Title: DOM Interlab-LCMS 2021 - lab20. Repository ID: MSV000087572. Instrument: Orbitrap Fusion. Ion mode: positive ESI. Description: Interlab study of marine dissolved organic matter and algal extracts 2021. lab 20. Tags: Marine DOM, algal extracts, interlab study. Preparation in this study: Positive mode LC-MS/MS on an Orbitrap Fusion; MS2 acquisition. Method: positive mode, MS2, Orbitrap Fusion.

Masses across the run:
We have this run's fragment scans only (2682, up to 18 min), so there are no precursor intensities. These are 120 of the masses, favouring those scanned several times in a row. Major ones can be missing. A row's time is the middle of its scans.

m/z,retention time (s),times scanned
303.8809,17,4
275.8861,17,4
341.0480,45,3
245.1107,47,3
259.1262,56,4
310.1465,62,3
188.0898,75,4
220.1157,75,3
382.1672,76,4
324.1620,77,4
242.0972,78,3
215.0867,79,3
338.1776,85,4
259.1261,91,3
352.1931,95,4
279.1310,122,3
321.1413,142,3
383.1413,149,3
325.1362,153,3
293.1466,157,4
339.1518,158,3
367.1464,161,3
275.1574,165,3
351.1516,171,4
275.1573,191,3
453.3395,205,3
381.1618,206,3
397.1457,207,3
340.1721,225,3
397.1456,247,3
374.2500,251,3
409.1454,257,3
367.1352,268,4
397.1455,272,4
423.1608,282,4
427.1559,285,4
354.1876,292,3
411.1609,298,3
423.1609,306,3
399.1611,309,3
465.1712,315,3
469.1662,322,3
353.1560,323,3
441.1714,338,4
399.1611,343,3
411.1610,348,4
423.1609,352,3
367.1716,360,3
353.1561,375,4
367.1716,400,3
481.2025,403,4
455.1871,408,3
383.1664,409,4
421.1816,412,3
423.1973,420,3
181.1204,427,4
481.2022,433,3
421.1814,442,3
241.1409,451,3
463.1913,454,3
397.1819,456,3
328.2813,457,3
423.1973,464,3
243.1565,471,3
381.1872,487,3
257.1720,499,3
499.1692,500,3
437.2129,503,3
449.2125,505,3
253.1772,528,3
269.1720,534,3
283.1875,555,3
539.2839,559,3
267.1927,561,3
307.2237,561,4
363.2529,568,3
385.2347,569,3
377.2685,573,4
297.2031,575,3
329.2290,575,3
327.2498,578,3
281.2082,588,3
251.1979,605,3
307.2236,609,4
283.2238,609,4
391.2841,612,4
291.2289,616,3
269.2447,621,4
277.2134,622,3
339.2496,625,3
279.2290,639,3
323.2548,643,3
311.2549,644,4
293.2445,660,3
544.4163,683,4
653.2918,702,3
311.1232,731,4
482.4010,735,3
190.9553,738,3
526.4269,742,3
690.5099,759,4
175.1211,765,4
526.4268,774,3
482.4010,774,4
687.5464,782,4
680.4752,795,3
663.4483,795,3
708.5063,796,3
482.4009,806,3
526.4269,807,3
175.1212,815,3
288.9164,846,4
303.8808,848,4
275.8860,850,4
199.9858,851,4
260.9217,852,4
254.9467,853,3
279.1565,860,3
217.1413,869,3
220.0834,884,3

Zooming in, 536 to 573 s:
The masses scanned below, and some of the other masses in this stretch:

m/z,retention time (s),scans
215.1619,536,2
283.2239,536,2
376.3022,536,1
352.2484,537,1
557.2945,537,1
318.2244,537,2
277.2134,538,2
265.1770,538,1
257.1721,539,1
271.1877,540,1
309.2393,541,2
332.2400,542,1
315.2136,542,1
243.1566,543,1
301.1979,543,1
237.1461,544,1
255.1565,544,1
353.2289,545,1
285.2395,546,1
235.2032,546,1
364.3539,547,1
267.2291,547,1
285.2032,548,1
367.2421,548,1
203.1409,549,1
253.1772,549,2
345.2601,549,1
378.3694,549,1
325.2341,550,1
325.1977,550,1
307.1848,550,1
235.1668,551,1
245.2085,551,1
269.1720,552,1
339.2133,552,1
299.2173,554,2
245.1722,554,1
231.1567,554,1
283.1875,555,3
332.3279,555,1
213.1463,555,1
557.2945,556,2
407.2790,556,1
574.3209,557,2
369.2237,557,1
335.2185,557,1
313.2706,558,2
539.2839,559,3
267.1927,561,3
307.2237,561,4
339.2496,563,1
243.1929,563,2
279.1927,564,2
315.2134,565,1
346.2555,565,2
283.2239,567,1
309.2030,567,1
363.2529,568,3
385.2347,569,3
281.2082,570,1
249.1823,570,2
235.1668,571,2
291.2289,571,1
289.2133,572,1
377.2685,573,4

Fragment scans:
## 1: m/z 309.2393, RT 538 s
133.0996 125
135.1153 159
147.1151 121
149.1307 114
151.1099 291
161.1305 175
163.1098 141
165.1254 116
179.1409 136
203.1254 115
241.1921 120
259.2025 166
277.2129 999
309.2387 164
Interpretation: Ion formula C19H33O3+; adduct and structure open. Estimated probability 1.00.
Annotated peaks:
309.2387: C19H33O3+ (precursor)
277.2129: C18H29O2+
259.2025: C18H27O+
241.1921: C18H25+
179.1409: C12H19O+
165.1254: C11H17O+
163.1098: C11H15O+
161.1305: C12H17+
151.1099: C10H15O+
149.1307: C11H17+
147.1151: C11H15+
135.1153: C10H15+
133.0996: C10H13+

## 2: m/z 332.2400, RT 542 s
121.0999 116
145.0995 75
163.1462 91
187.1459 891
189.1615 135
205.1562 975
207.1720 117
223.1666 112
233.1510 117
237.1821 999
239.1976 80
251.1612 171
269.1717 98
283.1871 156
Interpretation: Ion formula C17H34NO5+; adduct and structure open. Estimated probability 1.00.
Annotated peaks:
283.1871: C16H27O4+
269.1717: C15H25O4+
251.1612: C15H23O3+
239.1976: C15H27O2+
237.1821: C15H25O2+
233.1510: C15H21O2+
223.1666: C14H23O2+
207.1720: C14H23O+
205.1562: C14H21O+
189.1615: C14H21+
187.1459: C14H19+
163.1462: C12H19+
145.0995: C11H13+
121.0999: C9H13+

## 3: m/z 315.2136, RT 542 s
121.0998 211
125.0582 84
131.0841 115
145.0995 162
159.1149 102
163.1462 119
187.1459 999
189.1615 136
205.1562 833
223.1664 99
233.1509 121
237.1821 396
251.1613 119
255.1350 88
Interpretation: Likely formula C17H30O5 ([M+H]+, ion C17H31O5+). Estimated probability 0.96.
Annotated peaks:
251.1613: C15H23O3+
237.1821: C15H25O2+
233.1509: C15H21O2+
223.1664: C14H23O2+
205.1562: C14H21O+
189.1615: C14H21+
187.1459: C14H19+
163.1462: C12H19+
159.1149: C12H15+
145.0995: C11H13+
131.0841: C10H11+
125.0582: C7H9O2+
121.0998: C9H13+

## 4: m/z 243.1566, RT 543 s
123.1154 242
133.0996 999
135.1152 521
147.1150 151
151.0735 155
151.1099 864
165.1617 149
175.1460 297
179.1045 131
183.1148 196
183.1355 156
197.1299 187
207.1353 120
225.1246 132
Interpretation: Likely formula C13H22O4 ([M+H]+, ion C13H23O4+). Estimated probability 0.91.
Annotated peaks:
207.1353: C13H19O2+
183.1355: C11H19O2+
179.1045: C11H15O2+
165.1617: C12H21+
151.1099: C10H15O+
147.1150: C11H15+
135.1152: C10H15+
133.0996: C10H13+
123.1154: C9H15+

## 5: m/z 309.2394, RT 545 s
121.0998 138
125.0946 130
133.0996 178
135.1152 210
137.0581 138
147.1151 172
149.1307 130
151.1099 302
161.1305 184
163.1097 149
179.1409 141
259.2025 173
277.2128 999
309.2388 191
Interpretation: Ion formula C19H33O3+; adduct and structure open. Estimated probability 1.00.
Annotated peaks:
309.2388: C19H33O3+ (precursor)
277.2128: C18H29O2+
259.2025: C18H27O+
179.1409: C12H19O+
163.1097: C11H15O+
161.1305: C12H17+
151.1099: C10H15O+
149.1307: C11H17+
147.1151: C11H15+
137.0581: C8H9O2+
135.1152: C10H15+
133.0996: C10H13+
125.0946: C8H13O+
121.0998: C9H13+

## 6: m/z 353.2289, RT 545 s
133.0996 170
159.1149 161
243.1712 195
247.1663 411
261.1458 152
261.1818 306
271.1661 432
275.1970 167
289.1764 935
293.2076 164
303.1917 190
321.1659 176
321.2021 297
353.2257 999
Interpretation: Candidate ion formulas, none certain: C20H33O5+ 0.67. Under C20H33O5+: fragments: 321.2021 C19H29O4+, 303.1917 C19H27O3+, 293.2076 C18H29O3+, 289.1764 C18H25O3+, 275.1970 C18H27O2+, 271.1661 C18H23O2+, 261.1818 C17H25O2+, 247.1663 C16H23O2+, 243.1712 C17H23O+, 159.1149 C12H15+, 133.0996 C10H13+. Precursor loses CH4O to 321.2021, C2H4O2 to 293.2076.

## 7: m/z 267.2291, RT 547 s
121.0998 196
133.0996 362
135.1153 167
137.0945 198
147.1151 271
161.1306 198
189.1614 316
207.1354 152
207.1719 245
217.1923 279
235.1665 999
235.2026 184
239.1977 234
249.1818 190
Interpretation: Ion formula C17H31O2+; adduct and structure open. Estimated probability 0.96.
Annotated peaks:
239.1977: C15H27O2+
235.2026: C16H27O+
217.1923: C16H25+
207.1719: C14H23O+
189.1614: C14H21+
137.0945: C9H13O+
135.1153: C10H15+
133.0996: C10H13+
121.0998: C9H13+

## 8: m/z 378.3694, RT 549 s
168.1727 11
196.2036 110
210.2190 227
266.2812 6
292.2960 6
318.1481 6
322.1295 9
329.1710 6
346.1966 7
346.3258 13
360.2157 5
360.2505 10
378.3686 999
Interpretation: Candidate ion formulas, none certain: C25H48NO+ 0.88. Top candidate: [M+H]+ of C25H47NO. Under C25H48NO+: fragment formulas: 210.2190 C14H28N+, 196.2036 C13H26N+, 168.1727 C11H22N+.

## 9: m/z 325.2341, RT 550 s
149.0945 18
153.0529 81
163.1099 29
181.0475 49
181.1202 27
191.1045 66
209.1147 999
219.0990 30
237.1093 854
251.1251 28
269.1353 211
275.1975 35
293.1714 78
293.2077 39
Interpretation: Likely formula C19H32O4 ([M+H]+, ion C19H33O4+). Some main peaks are unassigned, so the spectrum may be mixed.

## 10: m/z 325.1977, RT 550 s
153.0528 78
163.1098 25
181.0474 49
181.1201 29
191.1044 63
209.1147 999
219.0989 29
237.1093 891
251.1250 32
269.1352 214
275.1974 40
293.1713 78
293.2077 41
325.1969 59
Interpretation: Likely formula C18H28O5 ([M+H]+, ion C18H29O5+). Estimated probability 0.84.
Annotated peaks:
325.1969: C18H29O5+ (precursor)
293.1713: C17H25O4+
269.1352: C14H21O5+
237.1093: C13H17O4+
209.1147: C12H17O3+
191.1044: C12H15O2+
181.0474: C9H9O4+
153.0528: C8H9O3+

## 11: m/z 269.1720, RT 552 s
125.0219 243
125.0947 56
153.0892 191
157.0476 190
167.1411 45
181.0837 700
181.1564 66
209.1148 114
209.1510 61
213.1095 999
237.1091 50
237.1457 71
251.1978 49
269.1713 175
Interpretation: Ion formula C15H25O4+; adduct and structure open. Estimated probability 0.99.
Annotated peaks:
269.1713: C15H25O4+ (precursor)
237.1457: C14H21O3+
213.1095: C11H17O4+
209.1510: C13H21O2+
209.1148: C12H17O3+
181.1564: C12H21O+
181.0837: C10H13O3+
167.1411: C11H19O+
157.0476: C7H9O4+
153.0892: C9H13O2+
125.0947: C8H13O+
125.0219: C6H5O3+

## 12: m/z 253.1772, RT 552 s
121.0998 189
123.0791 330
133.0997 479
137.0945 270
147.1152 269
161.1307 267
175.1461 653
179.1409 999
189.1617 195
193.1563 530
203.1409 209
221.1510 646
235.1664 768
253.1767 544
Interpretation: Ion formula C15H25O3+; adduct and structure open. Estimated probability 1.00.
Annotated peaks:
253.1767: C15H25O3+ (precursor)
235.1664: C15H23O2+
221.1510: C14H21O2+
203.1409: C14H19O+
193.1563: C13H21O+
189.1617: C14H21+
179.1409: C12H19O+
175.1461: C13H19+
161.1307: C12H17+
147.1152: C11H15+
137.0945: C9H13O+
133.0997: C10H13+
123.0791: C8H11O+
121.0998: C9H13+

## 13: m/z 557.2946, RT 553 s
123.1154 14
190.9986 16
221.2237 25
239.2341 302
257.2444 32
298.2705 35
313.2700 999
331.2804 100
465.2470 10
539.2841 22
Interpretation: Tentatively the lipid SQMG 16:0 (C25H48O11S, [M+H]+). Estimated probability 0.63.
Annotated peaks:
331.2804: C19H39O4+
313.2700: C19H37O3+
239.2341: C16H31O+

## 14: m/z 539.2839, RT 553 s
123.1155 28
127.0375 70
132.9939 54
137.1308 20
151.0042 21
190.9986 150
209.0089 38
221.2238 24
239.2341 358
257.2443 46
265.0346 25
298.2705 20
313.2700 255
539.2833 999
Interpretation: Comes out with scan 13, and the two masses fit one molecule, C25H48O11S, as [M+H]+ there and [M+H-H2O]+ here. The ion is then C25H47O10S+.
Annotated peaks:
539.2833: C25H47O10S+ (precursor)
313.2700: C19H37O3+
265.0346: C9H13O7S+
257.2443: C16H33O2+
239.2341: C16H31O+
221.2238: C16H29+
209.0089: C6H9O6S+
190.9986: C6H7O5S+
151.0042: C4H7O4S+
137.1308: C10H17+
132.9939: C4H5O3S+
127.0375: C6H7O3+
123.1155: C9H15+

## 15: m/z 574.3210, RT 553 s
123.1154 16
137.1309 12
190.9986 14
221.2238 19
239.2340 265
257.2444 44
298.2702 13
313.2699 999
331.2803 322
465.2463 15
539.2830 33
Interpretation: Comes out with scan 13, and together they fit one molecule, C25H48O11S, as [M+H]+ there and [M+NH4]+ here. Tentatively the lipid SQMG 16:0 (C25H48O11S, [M+NH4]+). Estimated probability 0.52.
Annotated peaks:
331.2803: C19H39O4+
313.2699: C19H37O3+
257.2444: C16H33O2+
239.2340: C16H31O+

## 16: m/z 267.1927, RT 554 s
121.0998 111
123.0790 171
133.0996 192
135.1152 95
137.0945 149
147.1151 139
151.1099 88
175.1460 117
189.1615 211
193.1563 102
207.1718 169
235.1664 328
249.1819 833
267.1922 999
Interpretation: Ion formula C16H27O3+; adduct and structure open. Estimated probability 1.00.
Annotated peaks:
267.1922: C16H27O3+ (precursor)
249.1819: C16H25O2+
235.1664: C15H23O2+
207.1718: C14H23O+
193.1563: C13H21O+
189.1615: C14H21+
175.1460: C13H19+
151.1099: C10H15O+
147.1151: C11H15+
137.0945: C9H13O+
135.1152: C10H15+
133.0996: C10H13+
123.0790: C8H11O+
121.0998: C9H13+

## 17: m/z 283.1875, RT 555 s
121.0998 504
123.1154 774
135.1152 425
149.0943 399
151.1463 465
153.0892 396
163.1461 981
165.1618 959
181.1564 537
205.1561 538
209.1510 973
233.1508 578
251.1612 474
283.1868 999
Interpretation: Likely formula C16H26O4 ([M+H]+, ion C16H27O4+). Estimated probability 0.84.
Annotated peaks:
283.1868: C16H27O4+ (precursor)
251.1612: C15H23O3+
233.1508: C15H21O2+
209.1510: C13H21O2+
205.1561: C14H21O+
181.1564: C12H21O+
165.1618: C12H21+
163.1461: C12H19+
153.0892: C9H13O2+
151.1463: C11H19+
149.0943: C10H13O+
135.1152: C10H15+
123.1154: C9H15+
121.0998: C9H13+

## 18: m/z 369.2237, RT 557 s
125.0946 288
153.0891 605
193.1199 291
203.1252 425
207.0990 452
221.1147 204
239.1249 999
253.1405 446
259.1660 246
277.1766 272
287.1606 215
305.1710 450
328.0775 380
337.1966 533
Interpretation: Likely formula C20H32O6 ([M+H]+, ion C20H33O6+). Estimated probability 0.86.
Annotated peaks:
337.1966: C19H29O5+
305.1710: C18H25O4+
287.1606: C18H23O3+
277.1766: C17H25O3+
259.1660: C17H23O2+
253.1405: C14H21O4+
239.1249: C13H19O4+
221.1147: C13H17O3+
207.0990: C12H15O3+
203.1252: C10H19O4+
193.1199: C12H17O2+
153.0891: C9H13O2+
125.0946: C8H13O+

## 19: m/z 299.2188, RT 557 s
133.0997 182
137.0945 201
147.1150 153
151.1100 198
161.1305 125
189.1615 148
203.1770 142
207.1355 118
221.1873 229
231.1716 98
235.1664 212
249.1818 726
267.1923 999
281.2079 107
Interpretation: Tentatively the lipid FA 16:2;O2 methyl ester (C17H30O4, [M+H]+). Estimated probability 0.54.
Annotated peaks:
281.2079: C17H29O3+
267.1923: C16H27O3+
249.1818: C16H25O2+
235.1664: C15H23O2+
231.1716: C16H23O+
221.1873: C15H25O+
203.1770: C15H23+
189.1615: C14H21+
161.1305: C12H17+
151.1100: C10H15O+
147.1150: C11H15+
137.0945: C9H13O+
133.0997: C10H13+

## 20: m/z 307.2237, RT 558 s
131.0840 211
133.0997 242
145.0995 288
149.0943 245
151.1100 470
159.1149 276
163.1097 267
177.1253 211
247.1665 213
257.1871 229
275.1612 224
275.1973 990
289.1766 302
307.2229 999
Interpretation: Ion formula C19H31O3+; adduct and structure open. Estimated probability 1.00.
Annotated peaks:
307.2229: C19H31O3+ (precursor)
275.1973: C18H27O2+
257.1871: C18H25O+
247.1665: C16H23O2+
177.1253: C12H17O+
163.1097: C11H15O+
159.1149: C12H15+
151.1100: C10H15O+
149.0943: C10H13O+
145.0995: C11H13+
133.0997: C10H13+
131.0840: C10H11+

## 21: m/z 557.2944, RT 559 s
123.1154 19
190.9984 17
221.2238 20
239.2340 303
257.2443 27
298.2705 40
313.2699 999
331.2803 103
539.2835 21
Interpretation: Tentatively the lipid SQMG 16:0 (C25H48O11S, [M+H]+). Estimated probability 0.63.
Annotated peaks:
331.2803: C19H39O4+
313.2699: C19H37O3+
239.2340: C16H31O+

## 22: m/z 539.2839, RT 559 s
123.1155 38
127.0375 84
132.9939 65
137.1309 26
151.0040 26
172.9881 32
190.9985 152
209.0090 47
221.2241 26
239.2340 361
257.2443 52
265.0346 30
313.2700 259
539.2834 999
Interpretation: Appears at about the same time as scan 13, and together they fit one molecule, C25H48O11S, as [M+H]+ there and [M+H-H2O]+ here. So this ion is probably C25H47O10S+.
Annotated peaks:
539.2834: C25H47O10S+ (precursor)
313.2700: C19H37O3+
265.0346: C9H13O7S+
257.2443: C16H33O2+
239.2340: C16H31O+
221.2241: C16H29+
209.0090: C6H9O6S+
190.9985: C6H7O5S+
172.9881: C6H5O4S+
151.0040: C4H7O4S+
137.1309: C10H17+
132.9939: C4H5O3S+
127.0375: C6H7O3+
123.1155: C9H15+

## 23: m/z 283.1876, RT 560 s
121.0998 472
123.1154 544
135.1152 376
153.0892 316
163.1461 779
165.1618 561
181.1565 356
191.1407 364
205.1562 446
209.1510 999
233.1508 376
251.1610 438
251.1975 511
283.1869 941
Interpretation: Likely formula C16H26O4 ([M+H]+, ion C16H27O4+). Estimated probability 0.82.
Annotated peaks:
283.1869: C16H27O4+ (precursor)
251.1610: C15H23O3+
233.1508: C15H21O2+
209.1510: C13H21O2+
205.1562: C14H21O+
191.1407: C13H19O+
181.1565: C12H21O+
165.1618: C12H21+
163.1461: C12H19+
153.0892: C9H13O2+
135.1152: C10H15+
123.1154: C9H15+
121.0998: C9H13+

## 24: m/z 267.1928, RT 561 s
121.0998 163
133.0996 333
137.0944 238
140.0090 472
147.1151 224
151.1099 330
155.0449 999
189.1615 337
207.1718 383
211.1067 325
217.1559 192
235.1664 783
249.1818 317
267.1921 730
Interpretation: Ion formula C16H27O3+; adduct and structure open. Estimated probability 1.00.
Annotated peaks:
267.1921: C16H27O3+ (precursor)
249.1818: C16H25O2+
235.1664: C15H23O2+
217.1559: C15H21O+
207.1718: C14H23O+
189.1615: C14H21+
151.1099: C10H15O+
147.1151: C11H15+
137.0944: C9H13O+
133.0996: C10H13+
121.0998: C9H13+

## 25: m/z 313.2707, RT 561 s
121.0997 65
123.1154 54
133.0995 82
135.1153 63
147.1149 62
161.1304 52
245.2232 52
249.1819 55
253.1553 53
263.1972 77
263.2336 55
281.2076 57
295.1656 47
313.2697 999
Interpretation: Best ion formula, uncertain: C19H37O3+. This scan alone may not settle the call.

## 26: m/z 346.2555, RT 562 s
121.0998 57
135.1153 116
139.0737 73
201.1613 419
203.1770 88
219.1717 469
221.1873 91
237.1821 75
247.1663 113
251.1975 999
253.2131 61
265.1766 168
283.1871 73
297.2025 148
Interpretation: Ion formula C18H36NO5+; adduct and structure open. Estimated probability 1.00.
Annotated peaks:
297.2025: C17H29O4+
283.1871: C16H27O4+
265.1766: C16H25O3+
253.2131: C16H29O2+
251.1975: C16H27O2+
247.1663: C16H23O2+
237.1821: C15H25O2+
221.1873: C15H25O+
219.1717: C15H23O+
203.1770: C15H23+
201.1613: C15H21+
139.0737: C8H11O2+
135.1153: C10H15+
121.0998: C9H13+

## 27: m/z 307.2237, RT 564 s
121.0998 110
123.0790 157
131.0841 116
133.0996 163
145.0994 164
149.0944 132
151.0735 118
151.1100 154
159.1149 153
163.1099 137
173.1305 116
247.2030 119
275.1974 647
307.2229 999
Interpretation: Ion formula C19H31O3+; adduct and structure open. May be an in-source fragment. Estimated probability 1.00.
Annotated peaks:
307.2229: C19H31O3+ (precursor)
275.1974: C18H27O2+
247.2030: C17H27O+
173.1305: C13H17+
163.1099: C11H15O+
159.1149: C12H15+
151.1100: C10H15O+
151.0735: C9H11O2+
149.0944: C10H13O+
145.0994: C11H13+
133.0996: C10H13+
131.0841: C10H11+
123.0790: C8H11O+
121.0998: C9H13+

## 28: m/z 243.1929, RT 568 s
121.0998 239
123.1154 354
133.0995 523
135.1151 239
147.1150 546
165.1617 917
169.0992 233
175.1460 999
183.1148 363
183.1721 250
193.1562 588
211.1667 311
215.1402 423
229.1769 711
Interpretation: Likely formula C14H26O3 ([M+H]+, ion C14H27O3+). Estimated probability 0.92.
Annotated peaks:
229.1769: C13H25O3+
211.1667: C13H23O2+
193.1562: C13H21O+
183.1721: C12H23O+
175.1460: C13H19+
165.1617: C12H21+
147.1150: C11H15+
133.0995: C10H13+
123.1154: C9H15+
121.0998: C9H13+

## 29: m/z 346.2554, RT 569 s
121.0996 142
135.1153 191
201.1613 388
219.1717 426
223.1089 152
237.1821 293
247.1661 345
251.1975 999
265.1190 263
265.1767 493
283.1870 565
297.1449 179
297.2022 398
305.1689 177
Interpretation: Likely formula C18H32O5 ([M+NH4]+, ion C18H36NO5+). Estimated probability 0.96.
Annotated peaks:
297.2022: C17H29O4+
283.1870: C16H27O4+
265.1767: C16H25O3+
251.1975: C16H27O2+
247.1661: C16H23O2+
237.1821: C15H25O2+
219.1717: C15H23O+
201.1613: C15H21+
135.1153: C10H15+
121.0996: C9H13+

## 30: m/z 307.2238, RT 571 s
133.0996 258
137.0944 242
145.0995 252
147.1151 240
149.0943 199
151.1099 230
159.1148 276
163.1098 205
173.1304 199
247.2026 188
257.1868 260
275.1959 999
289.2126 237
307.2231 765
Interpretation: Ion formula C19H31O3+; adduct and structure open. Estimated probability 1.00.
Annotated peaks:
307.2231: C19H31O3+ (precursor)
289.2126: C19H29O2+
257.1868: C18H25O+
247.2026: C17H27O+
173.1304: C13H17+
163.1098: C11H15O+
159.1148: C12H15+
151.1099: C10H15O+
149.0943: C10H13O+
147.1151: C11H15+
145.0995: C11H13+
137.0944: C9H13O+
133.0996: C10H13+

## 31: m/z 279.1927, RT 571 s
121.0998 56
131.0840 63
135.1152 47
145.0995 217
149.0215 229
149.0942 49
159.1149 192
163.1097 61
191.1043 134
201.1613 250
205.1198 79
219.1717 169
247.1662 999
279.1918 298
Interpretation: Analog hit: Methyl jasmonate | CCC=CCC1C(=O)CCC1CC(=O)OC | [M+H]+ | delta +54.0470 | +C4H6. Likely C17H26O3, observed as [M+H]+. The link is tentative.
Annotated peaks:
279.1918: C17H27O3+ (precursor)
247.1662: C16H23O2+
219.1717: C15H23O+
205.1198: C13H17O2+
201.1613: C15H21+
191.1043: C12H15O2+
163.1097: C11H15O+
159.1149: C12H15+
149.0942: C10H13O+
145.0995: C11H13+
135.1152: C10H15+
131.0840: C10H11+
121.0998: C9H13+

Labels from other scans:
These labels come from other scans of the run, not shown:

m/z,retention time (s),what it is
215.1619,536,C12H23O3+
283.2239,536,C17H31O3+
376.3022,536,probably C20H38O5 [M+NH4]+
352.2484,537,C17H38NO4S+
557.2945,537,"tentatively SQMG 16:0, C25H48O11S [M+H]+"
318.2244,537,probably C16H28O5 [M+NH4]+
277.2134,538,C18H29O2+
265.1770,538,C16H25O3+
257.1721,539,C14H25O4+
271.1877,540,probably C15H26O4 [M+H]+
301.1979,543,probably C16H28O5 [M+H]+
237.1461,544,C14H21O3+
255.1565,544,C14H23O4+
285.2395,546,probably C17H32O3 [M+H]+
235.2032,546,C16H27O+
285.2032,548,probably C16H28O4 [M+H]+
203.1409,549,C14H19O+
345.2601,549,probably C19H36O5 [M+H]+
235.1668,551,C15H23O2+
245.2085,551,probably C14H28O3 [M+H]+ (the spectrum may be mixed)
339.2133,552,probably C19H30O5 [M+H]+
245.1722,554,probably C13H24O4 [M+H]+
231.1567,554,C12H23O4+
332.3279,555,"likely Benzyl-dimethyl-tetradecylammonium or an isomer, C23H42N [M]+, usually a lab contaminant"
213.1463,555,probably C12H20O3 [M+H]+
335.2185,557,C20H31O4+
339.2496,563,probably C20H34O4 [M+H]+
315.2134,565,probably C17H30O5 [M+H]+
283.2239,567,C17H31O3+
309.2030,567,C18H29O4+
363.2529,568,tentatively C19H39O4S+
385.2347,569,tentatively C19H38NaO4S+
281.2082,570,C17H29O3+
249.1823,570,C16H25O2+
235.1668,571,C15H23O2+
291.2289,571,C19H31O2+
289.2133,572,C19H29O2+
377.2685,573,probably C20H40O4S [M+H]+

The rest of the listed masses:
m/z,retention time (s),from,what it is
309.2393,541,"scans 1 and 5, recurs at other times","C19H33O3+ (perhaps background, or a peak's tail)"
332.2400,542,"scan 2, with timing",probably [M+NH4]+ of the molecule that gives 315.2136 (C17H30O5)
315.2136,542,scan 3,probably C17H30O5 [M+H]+
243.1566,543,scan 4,probably C13H22O4 [M+H]+
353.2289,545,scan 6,no label
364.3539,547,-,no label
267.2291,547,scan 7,C17H31O2+
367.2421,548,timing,probably [M+Na]+ of the molecule that gives 345.2601 (C19H36O5)
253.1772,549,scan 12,C15H25O3+
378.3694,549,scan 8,no label
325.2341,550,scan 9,probably C19H32O4 [M+H]+ (the spectrum may be mixed)
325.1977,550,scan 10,probably C18H28O5 [M+H]+
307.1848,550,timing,probably [M+Na]+ of the molecule that gives 285.2032 (C16H28O4)
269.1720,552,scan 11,C15H25O4+
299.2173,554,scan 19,"tentatively FA 16:2;O2 methyl ester, C17H30O4 [M+H]+"
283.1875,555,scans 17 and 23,probably C16H26O4 [M+H]+
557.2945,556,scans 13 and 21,"tentatively SQMG 16:0, C25H48O11S [M+H]+"
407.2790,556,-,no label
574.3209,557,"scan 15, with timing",probably [M+NH4]+ of the molecule that gives 557.2945 (tentatively SQMG 16:0)
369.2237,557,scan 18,probably C20H32O6 [M+H]+
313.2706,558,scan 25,tentatively C19H37O3+
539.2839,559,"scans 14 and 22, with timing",probably [M+H-H2O]+ of the molecule that gives 557.2945 (tentatively SQMG 16:0)
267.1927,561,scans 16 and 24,C16H27O3+
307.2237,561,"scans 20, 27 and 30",C19H31O3+
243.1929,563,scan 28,probably C14H26O3 [M+H]+
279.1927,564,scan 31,probably C17H26O3 [M+H]+
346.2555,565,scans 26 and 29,probably C18H32O5 [M+NH4]+

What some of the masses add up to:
- At 542 s, 2 masses probably come from one molecule, C17H30O5: 315.2136 [M+H]+ and 332.2400 [M+NH4]+.
- At 548 s, 2 masses probably come from one molecule, C16H28O4: 285.2032 [M+H]+ and 307.1848 [M+Na]+.
- At 549 s, 2 masses probably come from one molecule, C19H36O5: 345.2601 [M+H]+ and 367.2421 [M+Na]+.
- At 556 s, 3 masses probably come from one molecule, tentatively SQMG 16:0 (C25H48O11S): 557.2945 [M+H]+, 574.3209 [M+NH4]+ and 539.2839 [M+H-H2O]+.